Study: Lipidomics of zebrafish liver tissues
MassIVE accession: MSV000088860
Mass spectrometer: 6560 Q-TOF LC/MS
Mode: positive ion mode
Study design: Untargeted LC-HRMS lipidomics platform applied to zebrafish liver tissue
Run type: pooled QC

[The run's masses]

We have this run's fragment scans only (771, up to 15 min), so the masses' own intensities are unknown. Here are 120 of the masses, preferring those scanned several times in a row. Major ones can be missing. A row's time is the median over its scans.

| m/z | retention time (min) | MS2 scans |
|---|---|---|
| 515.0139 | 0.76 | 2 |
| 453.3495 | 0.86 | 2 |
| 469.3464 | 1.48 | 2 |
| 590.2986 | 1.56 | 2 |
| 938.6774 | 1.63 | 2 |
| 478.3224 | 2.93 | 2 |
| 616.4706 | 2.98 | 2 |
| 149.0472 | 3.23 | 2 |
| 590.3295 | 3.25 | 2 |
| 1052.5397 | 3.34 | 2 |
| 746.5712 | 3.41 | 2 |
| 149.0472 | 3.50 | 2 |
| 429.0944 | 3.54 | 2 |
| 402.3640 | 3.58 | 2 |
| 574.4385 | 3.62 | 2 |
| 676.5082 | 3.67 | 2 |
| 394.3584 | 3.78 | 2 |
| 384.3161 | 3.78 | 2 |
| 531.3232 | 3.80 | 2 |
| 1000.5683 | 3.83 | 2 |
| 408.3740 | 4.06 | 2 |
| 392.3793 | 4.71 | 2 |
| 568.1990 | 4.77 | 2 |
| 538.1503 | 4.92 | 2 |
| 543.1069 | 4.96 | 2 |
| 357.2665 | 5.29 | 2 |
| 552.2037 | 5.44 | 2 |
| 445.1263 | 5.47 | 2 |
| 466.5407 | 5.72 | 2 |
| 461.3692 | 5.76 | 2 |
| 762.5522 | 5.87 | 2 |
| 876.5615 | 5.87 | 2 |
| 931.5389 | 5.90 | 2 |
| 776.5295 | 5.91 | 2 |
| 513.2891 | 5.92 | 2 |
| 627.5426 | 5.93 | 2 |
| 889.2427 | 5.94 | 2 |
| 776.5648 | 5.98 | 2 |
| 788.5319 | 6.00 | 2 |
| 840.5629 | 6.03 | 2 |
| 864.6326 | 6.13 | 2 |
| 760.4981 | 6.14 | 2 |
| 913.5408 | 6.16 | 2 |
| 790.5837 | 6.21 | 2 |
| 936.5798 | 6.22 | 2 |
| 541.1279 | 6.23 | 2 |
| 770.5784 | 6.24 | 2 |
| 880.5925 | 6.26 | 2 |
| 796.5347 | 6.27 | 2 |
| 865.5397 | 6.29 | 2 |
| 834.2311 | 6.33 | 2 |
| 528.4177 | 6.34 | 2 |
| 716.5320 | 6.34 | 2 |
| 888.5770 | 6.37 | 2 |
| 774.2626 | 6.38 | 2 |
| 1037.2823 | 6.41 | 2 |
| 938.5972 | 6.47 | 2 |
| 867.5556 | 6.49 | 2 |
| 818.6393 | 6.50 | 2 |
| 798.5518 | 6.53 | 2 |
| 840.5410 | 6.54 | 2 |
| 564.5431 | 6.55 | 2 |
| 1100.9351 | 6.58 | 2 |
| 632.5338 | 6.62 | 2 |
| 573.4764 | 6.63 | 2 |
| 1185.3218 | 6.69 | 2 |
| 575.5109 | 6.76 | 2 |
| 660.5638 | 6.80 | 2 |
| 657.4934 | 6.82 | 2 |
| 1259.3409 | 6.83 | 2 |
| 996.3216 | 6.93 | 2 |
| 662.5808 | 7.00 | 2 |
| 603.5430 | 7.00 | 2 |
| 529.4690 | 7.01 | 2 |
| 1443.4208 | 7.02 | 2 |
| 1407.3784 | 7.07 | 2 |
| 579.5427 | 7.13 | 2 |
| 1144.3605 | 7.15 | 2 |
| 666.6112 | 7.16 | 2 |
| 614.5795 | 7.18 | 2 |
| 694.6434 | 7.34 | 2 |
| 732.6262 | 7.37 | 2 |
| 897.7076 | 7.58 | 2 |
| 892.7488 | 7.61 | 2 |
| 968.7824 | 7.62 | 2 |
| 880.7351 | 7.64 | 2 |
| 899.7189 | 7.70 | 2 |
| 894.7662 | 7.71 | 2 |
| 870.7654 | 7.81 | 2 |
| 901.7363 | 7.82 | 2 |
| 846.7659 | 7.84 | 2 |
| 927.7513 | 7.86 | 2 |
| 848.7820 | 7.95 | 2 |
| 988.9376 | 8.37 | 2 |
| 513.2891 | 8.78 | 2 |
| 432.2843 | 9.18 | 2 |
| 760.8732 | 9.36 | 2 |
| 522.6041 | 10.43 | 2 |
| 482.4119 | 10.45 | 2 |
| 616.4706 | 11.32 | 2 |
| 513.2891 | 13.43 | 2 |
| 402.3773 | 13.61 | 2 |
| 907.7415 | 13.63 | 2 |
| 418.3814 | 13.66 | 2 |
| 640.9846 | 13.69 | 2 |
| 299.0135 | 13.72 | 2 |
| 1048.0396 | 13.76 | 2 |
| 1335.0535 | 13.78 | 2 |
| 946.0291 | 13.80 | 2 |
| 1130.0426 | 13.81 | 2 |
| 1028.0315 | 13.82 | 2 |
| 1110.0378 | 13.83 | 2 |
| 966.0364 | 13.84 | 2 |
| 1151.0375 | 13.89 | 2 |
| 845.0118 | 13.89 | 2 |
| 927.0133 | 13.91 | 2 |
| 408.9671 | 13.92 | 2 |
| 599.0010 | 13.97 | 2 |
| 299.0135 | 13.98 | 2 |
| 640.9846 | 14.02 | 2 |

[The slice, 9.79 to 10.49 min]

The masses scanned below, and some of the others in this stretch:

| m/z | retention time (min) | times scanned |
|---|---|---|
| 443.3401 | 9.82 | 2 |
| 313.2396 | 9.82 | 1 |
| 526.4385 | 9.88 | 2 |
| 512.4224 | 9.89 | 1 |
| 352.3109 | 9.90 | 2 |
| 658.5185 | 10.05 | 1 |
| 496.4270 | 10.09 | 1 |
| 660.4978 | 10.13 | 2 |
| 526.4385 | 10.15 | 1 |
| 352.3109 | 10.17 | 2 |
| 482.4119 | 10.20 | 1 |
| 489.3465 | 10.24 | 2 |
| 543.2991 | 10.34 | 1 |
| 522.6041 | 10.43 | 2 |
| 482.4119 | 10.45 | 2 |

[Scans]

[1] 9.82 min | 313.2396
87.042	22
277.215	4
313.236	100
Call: Tentative composition C18H33O4+. This scan alone may not settle the call.

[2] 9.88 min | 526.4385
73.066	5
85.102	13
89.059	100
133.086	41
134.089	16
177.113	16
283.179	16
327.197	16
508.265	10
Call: Tentative composition C27H60NO8+. This scan alone may not settle the call. (p = 0.76)

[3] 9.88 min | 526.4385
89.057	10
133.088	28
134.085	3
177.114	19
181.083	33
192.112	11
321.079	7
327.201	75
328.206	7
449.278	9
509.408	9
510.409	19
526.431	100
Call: Tentative composition C27H60NO8+. This scan alone may not settle the call. (p = 0.60).
Annotated peaks:
  526.431: precursor
  327.201: C14H31O8+ (loss of C13H29N)

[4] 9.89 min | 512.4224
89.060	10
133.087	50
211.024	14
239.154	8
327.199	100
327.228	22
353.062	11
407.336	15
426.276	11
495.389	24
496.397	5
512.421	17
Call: Likely formula C26H54O8 ([M+NH4]+, ion C26H58NO8+). (p = 0.93). Class: Organooxygen compounds.
Candidates for C26H54O8 [M+NH4]+, with the chance of each:
  Dodecylheptaglycol, CCCCCCCCCCCCOCCOCCOCCOCCOCCOCCOCCO: 0.17
  CCCCCCCCCCC(C)OCCOCCOCCOCCOCCOCCOCCO (in silico): 0.07
  CCCCCCCC(CCCC)OCCOCCOCCOCCOCCOCCOCCO: 0.06
  not listed: 0.70
Annotated peaks:
  495.389: C26H55O8+ (loss of NH3)
  407.336: C22H47O6+ (loss of C4H11NO2)
  327.199: C14H31O8+ (loss of C12H27N)
  89.060: C4H9O2+

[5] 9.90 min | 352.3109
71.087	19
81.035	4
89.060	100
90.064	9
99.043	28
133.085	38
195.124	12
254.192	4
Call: Tentatively 2-[2-[2-(2-decoxyethoxy)ethoxy]ethoxy]ethanol, CCCCCCCCCCOCCOCCOCCOCCO or a related isomer (C18H38O5, [M+NH4]+). (p = 0.52). Class: Organooxygen compounds.
Candidates for C18H38O5 [M+NH4]+, with the chance of each:
  2-[2-[2-(2-decoxyethoxy)ethoxy]ethoxy]ethanol, CCCCCCCCCCOCCOCCOCCOCCO: 0.33
  2-[2-[2-[2-(8-methylnonoxy)ethoxy]ethoxy]ethoxy]ethanol, CC(C)CCCCCCCOCCOCCOCCOCCO: 0.08
  not listed: 0.59
Annotated peaks:
  71.087: C5H11+

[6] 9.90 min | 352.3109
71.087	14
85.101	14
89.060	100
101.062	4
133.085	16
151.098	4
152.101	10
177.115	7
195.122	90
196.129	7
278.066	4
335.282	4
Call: Small ions: 89.060 C4H9O2+, 85.101 C6H13+, 71.087 C5H11+.

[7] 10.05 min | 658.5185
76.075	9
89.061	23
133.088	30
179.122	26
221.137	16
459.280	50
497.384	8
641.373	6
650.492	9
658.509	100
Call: Small ions: 89.061 C4H9O2+, 76.075 C3H10NO+.

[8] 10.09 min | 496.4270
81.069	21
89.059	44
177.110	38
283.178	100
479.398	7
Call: Small ions: 89.059 C4H9O2+.

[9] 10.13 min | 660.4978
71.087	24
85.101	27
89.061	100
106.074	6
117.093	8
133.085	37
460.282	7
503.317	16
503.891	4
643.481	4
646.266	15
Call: Likely formula C32H66O12 ([M+NH4]+, ion C32H70NO12+). (p = 0.84). Class: Organooxygen compounds. This scan alone may not settle the call.
Candidates for C32H66O12 [M+NH4]+, with the chance of each:
  CCCCCCCCCCOCCOCCOCCOCCOCCOCCOCCOCCOCCOCCOCCO: 0.38
  not listed: 0.62
Annotated peaks:
  133.085: C6H13O3+
  89.061: C4H9O2+
  85.101: C6H13+

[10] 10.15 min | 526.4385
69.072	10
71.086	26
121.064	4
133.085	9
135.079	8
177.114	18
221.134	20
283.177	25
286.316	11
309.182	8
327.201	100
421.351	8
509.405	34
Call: Likely formula C27H56O8 ([M+NH4]+, ion C27H60NO8+). This scan alone may not settle the call. (p = 0.78).
Candidates for C27H56O8 [M+NH4]+, with the chance of each:
  CCCCCCCCCCCC(C)OCCOCCOCCOCCOCCOCCOCCO (in silico): 0.08
  CCCCCCCCCCCCCOCCOCCOCCOCCOCCOCCOCCO: 0.08
  CCCCC(CCCC)(CCCC)OCCOCCOCCOCCOCCOCCOCCO: 0.03
  not listed: 0.81
Annotated peaks:
  509.405: C27H57O8+ (loss of NH3)
  421.351: C23H49O6+ (loss of C4H11NO2)
  327.201: C14H31O8+ (loss of C13H29N)
  135.079: C9H11O+
  121.064: C8H9O+
  71.086: C5H11+

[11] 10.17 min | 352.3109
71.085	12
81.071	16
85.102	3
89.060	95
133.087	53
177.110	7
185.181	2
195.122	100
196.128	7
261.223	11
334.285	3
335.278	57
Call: Small ions: 89.060 C4H9O2+, 81.071 C6H9+, 71.085 C5H11+.

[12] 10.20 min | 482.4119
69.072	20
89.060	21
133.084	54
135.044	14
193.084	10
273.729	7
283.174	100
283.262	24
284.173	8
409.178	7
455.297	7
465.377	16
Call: Tentative composition C25H56NO7+. This scan alone may not settle the call. (p = 0.73).
Candidates for C25H52O7 [M+NH4]+, with the chance of each:
  CCCCCCCCCCCCCOCCOCCOCCOCCOCCOCCO: 0.17
  CCCCCCCCCCCC(C)OCCOCCOCCOCCOCCOCCO (in silico): 0.04
  not listed: 0.79
Annotated peaks:
  465.377: C25H53O7+ (loss of NH3)
  283.174: C12H27O7+ (loss of C13H29N)
  135.044: C8H7O2+

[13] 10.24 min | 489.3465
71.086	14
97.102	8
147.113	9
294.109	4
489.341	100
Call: Tentative composition C26H49O8+. (p = 0.55).
Candidates for C26H48O8 [M+H]+, with the chance of each:
  CCOC(=O)C(OCCC(C)CCCC(C)CCCC(C)C)C(O)(C(=O)OCC)C(=O)OCC: 0.25
  not listed: 0.75
Annotated peaks:
  489.341: precursor
  97.102: C7H13+
  71.086: C5H11+

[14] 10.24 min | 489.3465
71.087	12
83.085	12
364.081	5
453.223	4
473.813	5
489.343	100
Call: Tentative composition C26H49O8+.

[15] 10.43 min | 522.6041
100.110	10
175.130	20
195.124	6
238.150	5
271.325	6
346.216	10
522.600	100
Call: Tentative composition C36H76N+. This scan alone may not settle the call.

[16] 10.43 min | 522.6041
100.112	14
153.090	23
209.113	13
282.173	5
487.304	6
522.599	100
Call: Tentative composition C36H76N+. This scan alone may not settle the call.

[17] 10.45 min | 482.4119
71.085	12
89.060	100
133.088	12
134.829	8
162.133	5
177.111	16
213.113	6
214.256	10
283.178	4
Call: Tentatively CCCCCCCCCCCCCOCCOCCOCCOCCOCCOCCO or a related isomer (C25H52O7, [M+NH4]+). (p = 0.51). Class: Organooxygen compounds.
Candidates for C25H52O7 [M+NH4]+, with the chance of each:
  CCCCCCCCCCCCCOCCOCCOCCOCCOCCOCCO: 0.30
  CC(C)CCCCCCCCCCOCCOCCOCCOCCOCCOCCO: 0.04
  not listed: 0.66
Annotated peaks:
  71.085: C5H11+

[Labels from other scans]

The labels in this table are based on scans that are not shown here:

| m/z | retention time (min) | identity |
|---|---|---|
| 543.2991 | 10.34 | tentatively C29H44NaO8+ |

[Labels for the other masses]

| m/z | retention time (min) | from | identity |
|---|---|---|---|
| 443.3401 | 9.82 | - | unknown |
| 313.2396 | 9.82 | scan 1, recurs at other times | tentatively C18H33O4+ (perhaps background, or a peak's tail) |
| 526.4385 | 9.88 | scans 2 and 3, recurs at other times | tentatively C27H60NO8+ (perhaps background, or a peak's tail) |
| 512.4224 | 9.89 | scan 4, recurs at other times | probably C26H54O8 [M+NH4]+ (perhaps background, or a peak's tail) |
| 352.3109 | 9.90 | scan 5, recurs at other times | tentatively 2-[2-[2-(2-decoxyethoxy)ethoxy]ethoxy]ethanol or an isomer, C18H38O5 [M+NH4]+, usually a lab contaminant (perhaps background, or a peak's tail) |
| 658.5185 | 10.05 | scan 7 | unknown |
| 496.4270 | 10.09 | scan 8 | unknown |
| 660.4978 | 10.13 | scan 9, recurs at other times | probably C32H66O12 [M+NH4]+ (perhaps background, or a peak's tail) |
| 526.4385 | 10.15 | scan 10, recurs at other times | probably C27H56O8 [M+NH4]+ (perhaps background, or a peak's tail) |
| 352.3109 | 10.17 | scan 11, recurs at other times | unknown (perhaps background, or a peak's tail) |
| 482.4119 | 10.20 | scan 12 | tentatively C25H56NO7+ |
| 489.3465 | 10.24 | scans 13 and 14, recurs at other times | tentatively C26H49O8+ (perhaps background, or a peak's tail) |
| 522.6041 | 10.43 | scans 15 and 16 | tentatively C36H76N+ |
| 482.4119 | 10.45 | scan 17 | tentatively CCCCCCCCCCCCCOCCOCCOCCOCCOCCOCCO or an isomer, C25H52O7 [M+NH4]+, usually a lab contaminant |